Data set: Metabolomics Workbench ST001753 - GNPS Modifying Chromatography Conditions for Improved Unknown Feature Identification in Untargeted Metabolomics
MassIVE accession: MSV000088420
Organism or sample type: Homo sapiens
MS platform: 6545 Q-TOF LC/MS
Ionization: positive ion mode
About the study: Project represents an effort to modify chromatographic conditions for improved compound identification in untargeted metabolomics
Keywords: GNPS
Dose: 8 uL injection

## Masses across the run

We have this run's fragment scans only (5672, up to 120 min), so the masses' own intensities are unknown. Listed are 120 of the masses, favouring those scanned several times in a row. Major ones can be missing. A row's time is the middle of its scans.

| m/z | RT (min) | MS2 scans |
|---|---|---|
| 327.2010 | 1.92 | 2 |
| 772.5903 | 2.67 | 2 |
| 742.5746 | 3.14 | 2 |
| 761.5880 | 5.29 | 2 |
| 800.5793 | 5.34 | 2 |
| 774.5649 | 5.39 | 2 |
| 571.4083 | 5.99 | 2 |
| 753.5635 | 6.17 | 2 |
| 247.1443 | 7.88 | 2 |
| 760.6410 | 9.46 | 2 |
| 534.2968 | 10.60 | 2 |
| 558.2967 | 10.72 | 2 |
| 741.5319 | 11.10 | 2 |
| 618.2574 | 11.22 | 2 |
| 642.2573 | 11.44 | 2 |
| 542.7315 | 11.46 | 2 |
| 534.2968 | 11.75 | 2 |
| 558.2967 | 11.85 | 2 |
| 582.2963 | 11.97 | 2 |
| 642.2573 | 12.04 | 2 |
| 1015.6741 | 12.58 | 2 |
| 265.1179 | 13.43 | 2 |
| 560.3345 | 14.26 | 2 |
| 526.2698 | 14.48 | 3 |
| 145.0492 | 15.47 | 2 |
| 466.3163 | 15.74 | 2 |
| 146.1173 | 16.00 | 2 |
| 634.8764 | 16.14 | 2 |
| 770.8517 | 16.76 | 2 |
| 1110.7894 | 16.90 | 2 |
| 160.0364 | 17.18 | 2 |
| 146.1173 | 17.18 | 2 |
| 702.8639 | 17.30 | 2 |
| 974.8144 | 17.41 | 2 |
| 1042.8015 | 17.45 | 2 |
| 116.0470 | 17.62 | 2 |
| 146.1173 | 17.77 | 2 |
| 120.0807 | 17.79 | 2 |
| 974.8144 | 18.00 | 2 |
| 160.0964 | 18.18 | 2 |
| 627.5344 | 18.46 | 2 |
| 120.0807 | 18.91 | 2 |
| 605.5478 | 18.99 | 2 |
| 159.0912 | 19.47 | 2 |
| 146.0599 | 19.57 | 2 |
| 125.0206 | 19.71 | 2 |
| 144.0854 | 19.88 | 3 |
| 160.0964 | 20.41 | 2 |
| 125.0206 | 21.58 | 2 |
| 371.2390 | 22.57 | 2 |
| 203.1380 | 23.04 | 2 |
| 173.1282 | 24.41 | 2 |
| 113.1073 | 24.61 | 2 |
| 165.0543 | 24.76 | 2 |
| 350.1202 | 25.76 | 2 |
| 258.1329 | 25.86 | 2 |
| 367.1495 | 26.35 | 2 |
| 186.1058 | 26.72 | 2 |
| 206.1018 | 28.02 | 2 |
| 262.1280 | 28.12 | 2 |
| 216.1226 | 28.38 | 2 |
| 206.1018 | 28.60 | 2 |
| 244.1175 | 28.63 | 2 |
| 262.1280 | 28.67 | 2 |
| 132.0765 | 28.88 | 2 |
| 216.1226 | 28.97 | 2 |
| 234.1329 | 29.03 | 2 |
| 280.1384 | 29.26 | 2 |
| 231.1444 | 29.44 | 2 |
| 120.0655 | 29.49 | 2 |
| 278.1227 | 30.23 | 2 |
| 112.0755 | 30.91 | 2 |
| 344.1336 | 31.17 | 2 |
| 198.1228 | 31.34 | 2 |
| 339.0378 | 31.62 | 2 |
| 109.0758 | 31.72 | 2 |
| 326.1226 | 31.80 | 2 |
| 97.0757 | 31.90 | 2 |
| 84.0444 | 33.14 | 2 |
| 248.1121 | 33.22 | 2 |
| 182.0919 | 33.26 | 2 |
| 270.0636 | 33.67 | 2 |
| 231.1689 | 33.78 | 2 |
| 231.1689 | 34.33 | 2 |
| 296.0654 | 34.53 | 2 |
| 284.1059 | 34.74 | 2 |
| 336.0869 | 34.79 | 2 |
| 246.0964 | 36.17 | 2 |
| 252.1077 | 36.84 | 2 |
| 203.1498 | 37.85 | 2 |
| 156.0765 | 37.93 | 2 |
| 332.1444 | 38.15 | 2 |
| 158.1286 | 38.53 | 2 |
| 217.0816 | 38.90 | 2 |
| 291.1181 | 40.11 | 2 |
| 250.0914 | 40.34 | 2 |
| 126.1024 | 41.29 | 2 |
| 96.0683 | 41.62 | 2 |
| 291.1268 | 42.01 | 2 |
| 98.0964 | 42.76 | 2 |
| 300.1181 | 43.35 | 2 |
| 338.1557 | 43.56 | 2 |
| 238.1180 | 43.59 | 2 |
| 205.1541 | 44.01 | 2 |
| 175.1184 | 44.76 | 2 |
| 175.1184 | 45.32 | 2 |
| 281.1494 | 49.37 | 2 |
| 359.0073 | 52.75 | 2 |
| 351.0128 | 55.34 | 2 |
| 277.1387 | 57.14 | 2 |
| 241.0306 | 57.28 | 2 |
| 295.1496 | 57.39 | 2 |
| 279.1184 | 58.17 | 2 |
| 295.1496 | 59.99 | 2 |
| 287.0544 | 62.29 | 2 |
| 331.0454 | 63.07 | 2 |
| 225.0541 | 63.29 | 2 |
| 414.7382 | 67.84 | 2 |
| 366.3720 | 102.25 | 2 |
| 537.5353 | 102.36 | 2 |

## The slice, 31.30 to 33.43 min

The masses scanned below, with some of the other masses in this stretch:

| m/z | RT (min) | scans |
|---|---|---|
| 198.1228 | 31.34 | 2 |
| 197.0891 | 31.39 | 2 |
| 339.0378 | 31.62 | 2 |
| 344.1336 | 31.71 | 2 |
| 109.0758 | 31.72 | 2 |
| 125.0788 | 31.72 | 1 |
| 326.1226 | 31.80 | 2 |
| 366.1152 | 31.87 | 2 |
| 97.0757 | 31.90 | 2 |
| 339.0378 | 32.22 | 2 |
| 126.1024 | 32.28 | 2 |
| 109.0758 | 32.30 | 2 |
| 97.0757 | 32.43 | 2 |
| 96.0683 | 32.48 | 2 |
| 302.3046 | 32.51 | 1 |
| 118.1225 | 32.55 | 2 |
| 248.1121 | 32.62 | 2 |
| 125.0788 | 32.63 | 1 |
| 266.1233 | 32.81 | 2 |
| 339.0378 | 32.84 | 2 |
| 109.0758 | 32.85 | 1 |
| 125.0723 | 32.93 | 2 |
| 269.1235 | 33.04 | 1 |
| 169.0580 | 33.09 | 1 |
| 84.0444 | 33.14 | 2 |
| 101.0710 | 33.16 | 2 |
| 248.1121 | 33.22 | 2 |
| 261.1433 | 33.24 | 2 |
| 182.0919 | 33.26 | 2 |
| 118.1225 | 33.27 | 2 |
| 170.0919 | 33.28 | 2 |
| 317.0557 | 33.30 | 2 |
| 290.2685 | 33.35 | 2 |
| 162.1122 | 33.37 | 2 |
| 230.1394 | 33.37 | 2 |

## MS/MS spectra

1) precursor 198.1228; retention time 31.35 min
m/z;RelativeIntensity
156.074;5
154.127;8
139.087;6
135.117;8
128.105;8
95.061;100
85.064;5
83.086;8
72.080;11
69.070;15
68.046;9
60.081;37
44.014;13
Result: Likely Hercynine, C[N+](C)(C)C(Cc1cnc[nH]1)C(=O)[O-] (C9H15N3O2, [M+H]+). (p = 0.73). Likely class: Carboxylic acids and derivatives. A better scan would help confirm this.
Fragment ions:
m/z 139.087 C7H11N2O+ (C2H5NO lost)
m/z 95.061 C5H7N2+ (C4H9NO2 lost)
m/z 85.064 C5H9O+ (C4H7N3O lost)
m/z 83.086 C6H11+ (C3H5N3O2 lost)
m/z 72.080 C4H10N+ (C5H6N2O2 lost)
m/z 69.070 C5H9+ (C4H7N3O2 lost)
m/z 60.081 C3H10N+ protonated trimethylamine
m/z 44.014 CH2NO+ (C8H14N2O lost)
Structure candidates for C9H15N3O2 [M+H]+, most likely first:
0.73 Hercynine, C[N+](C)(C)C(Cc1cnc[nH]1)C(=O)[O-]
0.27 none of these

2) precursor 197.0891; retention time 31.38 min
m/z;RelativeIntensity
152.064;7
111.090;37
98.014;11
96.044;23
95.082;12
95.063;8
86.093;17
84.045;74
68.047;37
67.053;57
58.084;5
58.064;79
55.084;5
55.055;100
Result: The ion is C7H14N2NaO3+. Another ion of the same compound would help confirm this. (p = 0.94).
Fragment ions:
m/z 111.090 C4H12N2Na+ (C3H2O3 lost)
m/z 96.044 C5H6NO+
m/z 84.045 C4H6NO+ (C3H8NNaO2 lost)
m/z 68.047 C2H7NNa+ (C5H7NO3 lost)
m/z 55.055 C4H7+ (C3H7N2NaO3 lost)

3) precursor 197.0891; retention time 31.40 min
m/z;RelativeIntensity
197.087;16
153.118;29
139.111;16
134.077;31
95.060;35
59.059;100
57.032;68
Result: The ion is C7H14N2NaO3+. Another ion of the same compound would help confirm this.

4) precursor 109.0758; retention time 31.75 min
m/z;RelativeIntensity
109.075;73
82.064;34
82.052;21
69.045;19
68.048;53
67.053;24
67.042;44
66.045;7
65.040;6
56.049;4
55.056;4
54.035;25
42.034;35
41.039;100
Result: The ion is C6H9N2+. (p = 1.00).
Fragment ions:
m/z 109.075 C6H9N2+ (precursor)
m/z 69.045 C3H5N2+ (C3H4 lost)
m/z 54.035 C3H4N+ (C3H5N lost)
m/z 42.034 C2H4N+ (C4H5N lost)
m/z 41.039 C3H5+ (C3H4N2 lost)

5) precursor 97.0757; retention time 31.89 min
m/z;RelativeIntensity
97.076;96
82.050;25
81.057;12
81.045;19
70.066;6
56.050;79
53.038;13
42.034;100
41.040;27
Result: The ion is C5H9N2+. (p = 0.99).
Fragment ions:
m/z 97.076 C5H9N2+ (precursor)
m/z 81.045 C4H5N2+ (CH4 lost)
m/z 56.050 C3H6N+ (C2H3N lost)
m/z 53.038 C4H5+ (CH4N2 lost)
m/z 42.034 C2H4N+ (C3H5N lost)

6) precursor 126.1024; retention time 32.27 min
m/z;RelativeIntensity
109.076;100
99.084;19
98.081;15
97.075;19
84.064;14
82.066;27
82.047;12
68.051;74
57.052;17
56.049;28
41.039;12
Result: Ion C6H12N3+, likely [M+H]+ of C6H11N3; structure open. (p = 0.92). Likely class: Organonitrogen compounds.
Fragment ions:
m/z 109.076 C6H9N2+ (NH3 lost)
m/z 97.075 C5H9N2+ (CH3N lost)
m/z 82.066 C5H8N+ (CH4N2 lost)
m/z 56.049 C3H6N+ (C3H6N2 lost)
m/z 41.039 C3H5+ (C3H7N3 lost)

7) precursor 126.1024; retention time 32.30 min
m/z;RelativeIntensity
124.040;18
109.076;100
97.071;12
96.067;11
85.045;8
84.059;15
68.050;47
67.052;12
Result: [M+H]+ of C6H11N3; a weak lead is 1-Methylhistamine, Cn1cnc(CCN)c1 or something close to it. (p = 0.55). Likely class: Organonitrogen compounds. A better scan would help confirm this.
Fragment ions:
m/z 109.076 C6H9N2+ (NH3 lost)
m/z 68.050 C4H6N+ (C2H6N2 lost)
Structure candidates for C6H11N3 [M+H]+, most likely first:
0.35 1-Methylhistamine, Cn1cnc(CCN)c1
0.09 4-Methylhistamine, Cc1[nH]cnc1CCN
0.05 2-(2-methyl-1H-imidazol-5-yl)ethanamine, Cc1ncc(CCN)[nH]1
0.51 none of these

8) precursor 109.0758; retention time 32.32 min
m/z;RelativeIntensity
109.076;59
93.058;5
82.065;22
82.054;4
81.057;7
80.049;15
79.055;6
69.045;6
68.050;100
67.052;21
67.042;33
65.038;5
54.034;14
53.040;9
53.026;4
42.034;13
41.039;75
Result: Comes out with scan 7, and together they fit one molecule, C6H11N3, as [M+H]+ there and [M+H-NH3]+ here. The ion is then C6H9N2+.
Fragment ions:
m/z 109.076 C6H9N2+ (precursor)
m/z 82.065 C5H8N+ (HCN lost)
m/z 80.049 C5H6N+ (CH3N lost)
m/z 68.050 C4H6N+ (C2H3N lost)
m/z 65.038 C5H5+ (CH4N2 lost)
m/z 54.034 C3H4N+ (C3H5N lost)
m/z 42.034 C2H4N+ (C4H5N lost)
m/z 41.039 C3H5+ (C3H4N2 lost)

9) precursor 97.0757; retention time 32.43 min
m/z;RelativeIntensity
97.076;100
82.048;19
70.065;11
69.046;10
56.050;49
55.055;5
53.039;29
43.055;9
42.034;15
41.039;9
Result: The ion is C5H9N2+. (p = 0.99).
Fragment ions:
m/z 97.076 C5H9N2+ (precursor)
m/z 70.065 C4H8N+ (HCN lost)
m/z 69.046 C3H5N2+ (C2H4 lost)
m/z 56.050 C3H6N+ (C2H3N lost)
m/z 55.055 C4H7+ (CH2N2 lost)
m/z 53.039 C4H5+ (CH4N2 lost)
m/z 43.055 C3H7+ (C2H2N2 lost)
m/z 42.034 C2H4N+ (C3H5N lost)
m/z 41.039 C3H5+ (C2H4N2 lost)

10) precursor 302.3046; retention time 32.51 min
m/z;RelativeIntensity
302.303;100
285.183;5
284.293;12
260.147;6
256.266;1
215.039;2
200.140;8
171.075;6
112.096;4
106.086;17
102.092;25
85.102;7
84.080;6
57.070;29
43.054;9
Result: Ion C18H40NO2+, likely [M+H]+ of C18H39NO2; structure open. (p = 0.88).
Fragment ions:
m/z 302.303 C18H40NO2+ (precursor)
m/z 284.293 C18H38NO+ (H2O lost)
m/z 106.086 C4H12NO2+ (C14H28 lost)
m/z 102.092 C5H12NO+
m/z 85.102 C6H13+
m/z 84.080 C5H10N+
m/z 57.070 C4H9+
m/z 43.054 C3H7+

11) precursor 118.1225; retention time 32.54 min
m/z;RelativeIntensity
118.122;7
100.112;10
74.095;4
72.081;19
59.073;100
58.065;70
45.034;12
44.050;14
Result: Likely N,N-Diethylethanolamine, CCN(CC)CCO (C6H15NO, [M+H]+). (p = 0.80). Likely class: Organonitrogen compounds.
Fragment ions:
m/z 118.122 C6H16NO+ (precursor)
m/z 100.112 C6H14N+ (H2O lost)
m/z 72.081 C4H10N+ (C2H6O lost)
m/z 58.065 C3H8N+ (C3H8O lost)
m/z 45.034 C2H5O+ (C4H11N lost)
m/z 44.050 C2H6N+ (C4H10O lost)
Structure candidates for C6H15NO [M+H]+, most likely first:
0.80 N,N-Diethylethanolamine, CCN(CC)CCO
0.20 none of these

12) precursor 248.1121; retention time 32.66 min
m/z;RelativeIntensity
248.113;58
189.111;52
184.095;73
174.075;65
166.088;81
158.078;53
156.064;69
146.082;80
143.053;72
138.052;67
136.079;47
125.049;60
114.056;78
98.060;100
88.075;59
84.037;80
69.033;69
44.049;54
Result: Ion C10H18NO6+, likely [M+H]+ of C10H17NO6; structure open. A better scan would help confirm this. (p = 0.73).
Fragment ions:
m/z 248.113 C10H18NO6+ (precursor)
m/z 189.111 C9H17O4+ (CHNO2 lost)
m/z 174.075 C7H12NO4+ (C3H6O2 lost)
m/z 146.082 C6H12NO3+ (C4H6O3 lost)
m/z 114.056 C5H8NO2+ (C5H10O4 lost)
m/z 98.060 C5H8NO+ (C5H10O5 lost)
m/z 88.075 C4H10NO+ (C6H8O5 lost)
m/z 69.033 C4H5O+ (C6H13NO5 lost)
m/z 44.049 C2H6N+
Structure candidates for C10H17NO6 [M+H]+, most likely first:
0.23 Linamarin, CC(C)(C#N)OC1OC(CO)C(O)C(O)C1O
0.04 4-(2,3,4,5-tetrahydroxypentyl)piperidine-2,6-dione, O=C1CC(CC(O)C(O)C(O)CO)CC(=O)N1
0.73 none of these

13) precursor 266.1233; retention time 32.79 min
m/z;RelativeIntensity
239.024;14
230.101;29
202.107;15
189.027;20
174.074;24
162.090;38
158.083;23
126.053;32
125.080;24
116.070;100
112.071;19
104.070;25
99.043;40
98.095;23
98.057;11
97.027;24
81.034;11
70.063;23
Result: The ion is C10H20NO7+. A better scan would help confirm this.

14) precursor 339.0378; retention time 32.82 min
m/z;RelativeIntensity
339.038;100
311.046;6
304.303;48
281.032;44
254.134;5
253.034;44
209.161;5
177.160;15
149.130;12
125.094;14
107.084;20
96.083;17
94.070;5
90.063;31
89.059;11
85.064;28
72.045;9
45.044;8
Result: By mass alone: 89.059 C4H9O2+, 72.045 C3H6NO+. Possible markers: 89.059 (polyethylene glycol unit).

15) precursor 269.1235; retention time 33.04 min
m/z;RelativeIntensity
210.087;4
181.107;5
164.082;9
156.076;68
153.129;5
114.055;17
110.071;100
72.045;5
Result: Level 2: N-Acetyl-L-carnosine | C11H16N4O4 | [M+H]+ | CC(=O)NCCC(=O)NC(Cc1cnc[nH]1)C(=O)O. Class: Peptidomimetics.
Fragment ions:
m/z 210.087 C9H12N3O3+ (C2H5NO lost)
m/z 164.082 C8H10N3O+ (C3H7NO3 lost)
m/z 156.076 C6H10N3O2+ (C5H7NO2 lost)
m/z 114.055 C5H8NO2+ (C6H9N3O2 lost)
m/z 110.071 C5H8N3+ histidine immonium
m/z 72.045 C3H6NO+ (C8H11N3O3 lost)

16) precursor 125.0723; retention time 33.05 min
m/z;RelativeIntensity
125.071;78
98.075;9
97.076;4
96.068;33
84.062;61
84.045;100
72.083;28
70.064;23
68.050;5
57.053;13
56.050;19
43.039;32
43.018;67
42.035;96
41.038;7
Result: By mass alone: 68.050 C4H6N+, 56.050 C3H6N+, 43.018 C2H3O+, 42.035 C2H4N+, 41.038 C3H5+.

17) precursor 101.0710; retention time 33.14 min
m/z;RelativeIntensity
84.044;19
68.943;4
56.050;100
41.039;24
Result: The ion is C4H9N2O+. (p = 1.00).
Fragment ions:
m/z 84.044 C4H6NO+ (NH3 lost)
m/z 56.050 C3H6N+ (CH3NO lost)
m/z 41.039 C3H5+ (CH4N2O lost)

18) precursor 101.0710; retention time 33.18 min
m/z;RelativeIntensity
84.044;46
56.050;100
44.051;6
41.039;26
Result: The ion is C4H9N2O+. (p = 1.00).
Fragment ions:
m/z 84.044 C4H6NO+ (NH3 lost)
m/z 56.050 C3H6N+ (CH3NO lost)
m/z 41.039 C3H5+ (CH4N2O lost)

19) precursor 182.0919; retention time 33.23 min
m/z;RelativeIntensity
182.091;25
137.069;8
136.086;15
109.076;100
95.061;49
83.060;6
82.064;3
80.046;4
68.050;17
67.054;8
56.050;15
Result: Ion C8H12N3O2+, likely [M+H]+ of C8H11N3O2; structure open. (p = 0.95). Likely class: Carboxylic acids and derivatives.
Fragment ions:
m/z 182.091 C8H12N3O2+ (precursor)
m/z 136.086 C7H10N3+ (CH2O2 lost)
m/z 109.076 C6H9N2+ (C2H3NO2 lost)
m/z 95.061 C5H7N2+ (C3H5NO2 lost)
m/z 83.060 C4H7N2+ (C4H5NO2 lost)
m/z 68.050 C4H6N+ (C4H6N2O2 lost)
m/z 67.054 C5H7+ (C3H5N3O2 lost)
m/z 56.050 C3H6N+ (C5H6N2O2 lost)
Structure candidates for C8H11N3O2 [M+H]+, most likely first:
0.36 CC1NC(C(=O)O)Cc2[nH]cnc21
0.10 CC1(C(=O)O)Cc2nc[nH]c2CN1
0.04 CC1(C(=O)O)NCCc2[nH]cnc21
0.03 Cn1cnc2c1CC(C(=O)O)NC2
0.47 none of these

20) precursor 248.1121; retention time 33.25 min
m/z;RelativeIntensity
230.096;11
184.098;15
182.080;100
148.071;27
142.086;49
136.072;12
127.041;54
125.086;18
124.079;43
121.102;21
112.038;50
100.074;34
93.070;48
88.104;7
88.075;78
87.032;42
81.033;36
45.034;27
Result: Best ion formula, uncertain: C10H18NO6+. (p = 0.86).
Fragment ions:
m/z 182.080 C9H12NO3+
m/z 142.086 C7H12NO2+ (C3H6O4 lost)
m/z 127.041 C9H5N+•
m/z 93.070 C7H9+ (C3H9NO6 lost)
m/z 88.075 C4H10NO+ (C6H8O5 lost)
m/z 81.033 C5H5O+ (C5H13NO5 lost)
m/z 45.034 C2H5O+
Structure candidates for C10H17NO6 [M+H]+, most likely first:
0.10 Linamarin, CC(C)(C#N)OC1OC(CO)C(O)C(O)C1O
0.06 CC(=O)N(C)C1C2OCC(CO)(O2)C(O)C1O
0.84 none of these

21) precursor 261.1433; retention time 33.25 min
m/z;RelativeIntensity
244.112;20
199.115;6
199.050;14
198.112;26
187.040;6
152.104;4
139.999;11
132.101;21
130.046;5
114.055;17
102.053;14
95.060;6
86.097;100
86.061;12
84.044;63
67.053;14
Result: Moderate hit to gamma-Glutamylleucine, CC(C)CC(NC(=O)CCC(N)C(=O)O)C(=O)O; C11H20N2O5 as [M+H]+. The formula is firmer than the structure. Class: Carboxylic acids and derivatives.
Fragment ions:
m/z 198.112 C10H16NO3+ (CH5NO2 lost)
m/z 132.101 C6H14NO2+ (C5H7NO3 lost)
m/z 86.097 C5H12N+ (C6H9NO5 lost)
m/z 86.061 C4H8NO+ (C7H13NO4 lost)
m/z 84.044 C4H6NO+ (C7H15NO4 lost)

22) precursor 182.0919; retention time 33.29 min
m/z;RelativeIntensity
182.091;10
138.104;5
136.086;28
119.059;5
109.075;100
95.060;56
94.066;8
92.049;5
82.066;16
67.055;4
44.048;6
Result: Ion C8H12N3O2+, likely [M+H]+ of C8H11N3O2; structure open. (p = 0.98). Likely class: Carboxylic acids and derivatives.
Fragment ions:
m/z 182.091 C8H12N3O2+ (precursor)
m/z 136.086 C7H10N3+ (CH2O2 lost)
m/z 109.075 C6H9N2+ (C2H3NO2 lost)
m/z 95.060 C5H7N2+ (C3H5NO2 lost)
m/z 94.066 C6H8N+ (C2H4N2O2 lost)
m/z 92.049 C6H6N+ (C2H6N2O2 lost)
Structure candidates for C8H11N3O2 [M+H]+, most likely first:
0.36 CC1NC(C(=O)O)Cc2[nH]cnc21
0.10 CC1(C(=O)O)Cc2nc[nH]c2CN1
0.04 CC1(C(=O)O)NCCc2[nH]cnc21
0.03 Cn1cnc2c1CC(C(=O)O)NC2
0.47 none of these

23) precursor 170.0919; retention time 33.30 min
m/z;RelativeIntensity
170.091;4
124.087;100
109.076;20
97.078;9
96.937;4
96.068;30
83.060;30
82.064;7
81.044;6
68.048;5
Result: Likely 1-Methyl-L-histidine, Cn1cnc(CC(N)C(=O)O)c1 (C7H11N3O2, [M+H]+). (p = 0.88). Likely class: Carboxylic acids and derivatives.
Fragment ions:
m/z 170.091 C7H12N3O2+ (precursor)
m/z 124.087 C6H10N3+ (CH2O2 lost)
m/z 109.076 C6H9N2+ (CH3NO2 lost)
m/z 83.060 C4H7N2+ (C3H5NO2 lost)
m/z 81.044 C4H5N2+ (C3H7NO2 lost)
Structure candidates for C7H11N3O2 [M+H]+, most likely first:
0.88 1-Methyl-L-histidine, Cn1cnc(CC(N)C(=O)O)c1
0.12 none of these

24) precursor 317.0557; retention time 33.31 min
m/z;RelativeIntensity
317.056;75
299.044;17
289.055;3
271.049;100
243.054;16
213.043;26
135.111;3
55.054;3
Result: Precursor loses H2O to 299.044, CH2O2 to 271.049, C2H2O3 to 243.054. Ranked ion formulas (unconfirmed): C10H13N4O6S+, score 0.18.

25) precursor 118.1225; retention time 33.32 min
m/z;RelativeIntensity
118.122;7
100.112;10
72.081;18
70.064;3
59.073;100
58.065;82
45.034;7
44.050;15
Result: Likely N,N-Diethylethanolamine, CCN(CC)CCO (C6H15NO, [M+H]+). (p = 0.80). Likely class: Organonitrogen compounds.
Fragment ions:
m/z 118.122 C6H16NO+ (precursor)
m/z 100.112 C6H14N+ (H2O lost)
m/z 72.081 C4H10N+ (C2H6O lost)
m/z 58.065 C3H8N+ (C3H8O lost)
m/z 45.034 C2H5O+ (C4H11N lost)
m/z 44.050 C2H6N+ (C4H10O lost)
Structure candidates for C6H15NO [M+H]+, most likely first:
0.80 N,N-Diethylethanolamine, CCN(CC)CCO
0.20 none of these

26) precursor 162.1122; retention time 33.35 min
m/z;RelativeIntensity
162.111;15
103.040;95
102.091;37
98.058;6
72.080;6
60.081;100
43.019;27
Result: The ion is C7H16NO3+. (p = 1.00).
Fragment ions:
m/z 162.111 C7H16NO3+ (precursor)
m/z 102.091 C5H12NO+ (C2H4O2 lost)
m/z 72.080 C4H10N+ (C3H6O3 lost)
m/z 60.081 C3H10N+ (C4H6O3 lost)

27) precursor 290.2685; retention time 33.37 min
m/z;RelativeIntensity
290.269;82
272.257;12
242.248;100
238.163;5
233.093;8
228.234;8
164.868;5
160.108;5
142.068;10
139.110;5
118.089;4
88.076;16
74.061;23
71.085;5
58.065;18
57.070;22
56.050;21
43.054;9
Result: [M+H]+ of C16H35NO3; a weak lead is N,N-bis(2-hydroxyethyl)dodecan-1-amine oxide, CCCCCCCCCCCC[N+]([O-])(CCO)CCO or something close to it. (p = 0.50). Likely class: Organonitrogen compounds.
Fragment ions:
m/z 290.269 C16H36NO3+ (precursor)
m/z 272.257 C16H34NO2+ (H2O lost)
m/z 242.248 C15H32NO+ (CH4O2 lost)
m/z 88.076 C4H10NO+
m/z 74.061 C3H8NO+
m/z 71.085 C5H11+
m/z 58.065 C3H8N+
m/z 57.070 C4H9+
m/z 56.050 C3H6N+
m/z 43.054 C3H7+
Structure candidates for C16H35NO3 [M+H]+, most likely first:
0.29 N,N-bis(2-hydroxyethyl)dodecan-1-amine oxide, CCCCCCCCCCCC[N+]([O-])(CCO)CCO
0.71 none of these

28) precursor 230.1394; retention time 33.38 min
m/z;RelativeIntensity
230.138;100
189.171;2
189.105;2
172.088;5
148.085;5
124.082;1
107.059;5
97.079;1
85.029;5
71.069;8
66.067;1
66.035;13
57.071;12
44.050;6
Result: The ion is C12H16N5+. A better scan would help confirm this.

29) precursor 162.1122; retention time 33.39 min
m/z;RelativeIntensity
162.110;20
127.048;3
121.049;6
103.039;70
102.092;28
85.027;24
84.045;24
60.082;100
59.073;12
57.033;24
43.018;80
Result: The ion is C7H16NO3+. (p = 1.00). Likely class: Organonitrogen compounds.
Fragment ions:
m/z 103.039 C4H7O3+ (C3H9N lost)
m/z 102.092 C5H12NO+ (C2H4O2 lost)
m/z 85.027 C4H5O2+
m/z 84.045 C4H6NO+
m/z 60.082 C3H10N+ (C4H6O3 lost)
m/z 57.033 C3H5O+ (C4H11NO2 lost)
m/z 43.018 C2H3O+ (C5H13NO2 lost)

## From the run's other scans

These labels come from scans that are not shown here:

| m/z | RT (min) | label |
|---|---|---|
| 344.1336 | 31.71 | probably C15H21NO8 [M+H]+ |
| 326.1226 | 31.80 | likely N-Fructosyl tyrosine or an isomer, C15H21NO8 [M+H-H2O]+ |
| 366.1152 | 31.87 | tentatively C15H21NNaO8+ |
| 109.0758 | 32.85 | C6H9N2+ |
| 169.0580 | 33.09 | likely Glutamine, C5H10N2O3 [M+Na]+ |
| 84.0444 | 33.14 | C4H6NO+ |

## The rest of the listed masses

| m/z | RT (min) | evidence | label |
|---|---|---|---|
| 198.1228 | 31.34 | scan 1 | likely Hercynine, C9H15N3O2 [M+H]+ |
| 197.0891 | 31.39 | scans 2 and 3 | probably C7H14N2NaO3+ |
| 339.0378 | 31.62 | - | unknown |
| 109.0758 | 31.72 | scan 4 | C6H9N2+ |
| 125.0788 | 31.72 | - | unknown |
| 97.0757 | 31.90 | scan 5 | C5H9N2+ |
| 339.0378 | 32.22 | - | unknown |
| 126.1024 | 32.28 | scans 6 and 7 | tentatively 1-Methylhistamine or an isomer, C6H11N3 [M+H]+ |
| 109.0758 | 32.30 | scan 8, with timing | probably [M+H-NH3]+ of the molecule that gives 126.1024 (tentatively 1-Methylhistamine or an isomer) |
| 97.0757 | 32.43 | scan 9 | C5H9N2+ |
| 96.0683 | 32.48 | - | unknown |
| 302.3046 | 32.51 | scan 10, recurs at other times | probably C18H39NO2 [M+H]+ (perhaps background, or a peak's tail) |
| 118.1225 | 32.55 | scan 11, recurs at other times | likely N,N-Diethylethanolamine, C6H15NO [M+H]+, usually a lab contaminant (perhaps background, or a peak's tail) |
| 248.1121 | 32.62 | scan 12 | probably C10H17NO6 [M+H]+ |
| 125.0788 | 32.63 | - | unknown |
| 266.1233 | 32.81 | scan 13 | probably C10H20NO7+ |
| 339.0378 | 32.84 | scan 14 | unknown |
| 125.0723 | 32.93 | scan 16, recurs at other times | unknown (perhaps background, or a peak's tail) |
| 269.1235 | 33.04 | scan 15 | putatively N-Acetyl-L-carnosine, C11H16N4O4 [M+H]+ |
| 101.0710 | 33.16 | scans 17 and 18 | C4H9N2O+ |
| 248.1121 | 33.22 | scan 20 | tentatively C10H18NO6+ |
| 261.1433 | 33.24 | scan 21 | tentatively gamma-Glutamylleucine or an isomer, C11H20N2O5 [M+H]+ |
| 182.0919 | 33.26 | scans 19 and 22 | probably C8H11N3O2 [M+H]+ |
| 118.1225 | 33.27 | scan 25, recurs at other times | likely N,N-Diethylethanolamine, C6H15NO [M+H]+, usually a lab contaminant (perhaps background, or a peak's tail) |
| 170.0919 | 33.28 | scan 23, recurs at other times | likely 1-Methyl-L-histidine, C7H11N3O2 [M+H]+ (perhaps background, or a peak's tail) |
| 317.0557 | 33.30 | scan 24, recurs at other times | unknown (perhaps background, or a peak's tail) |
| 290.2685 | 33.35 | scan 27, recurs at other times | tentatively N,N-bis(2-hydroxyethyl)dodecan-1-amine oxide or an isomer, C16H35NO3 [M+H]+, usually a lab contaminant (perhaps background, or a peak's tail) |
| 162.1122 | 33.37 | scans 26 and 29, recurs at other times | C7H16NO3+ (perhaps background, or a peak's tail) |
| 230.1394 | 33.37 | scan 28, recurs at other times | probably C12H16N5+ (perhaps background, or a peak's tail) |

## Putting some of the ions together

- At 32.28 min, 2 masses probably come from one molecule, tentatively 1-Methylhistamine or an isomer (C6H11N3): 126.1024 [M+H]+ and 109.0758 [M+H-NH3]+.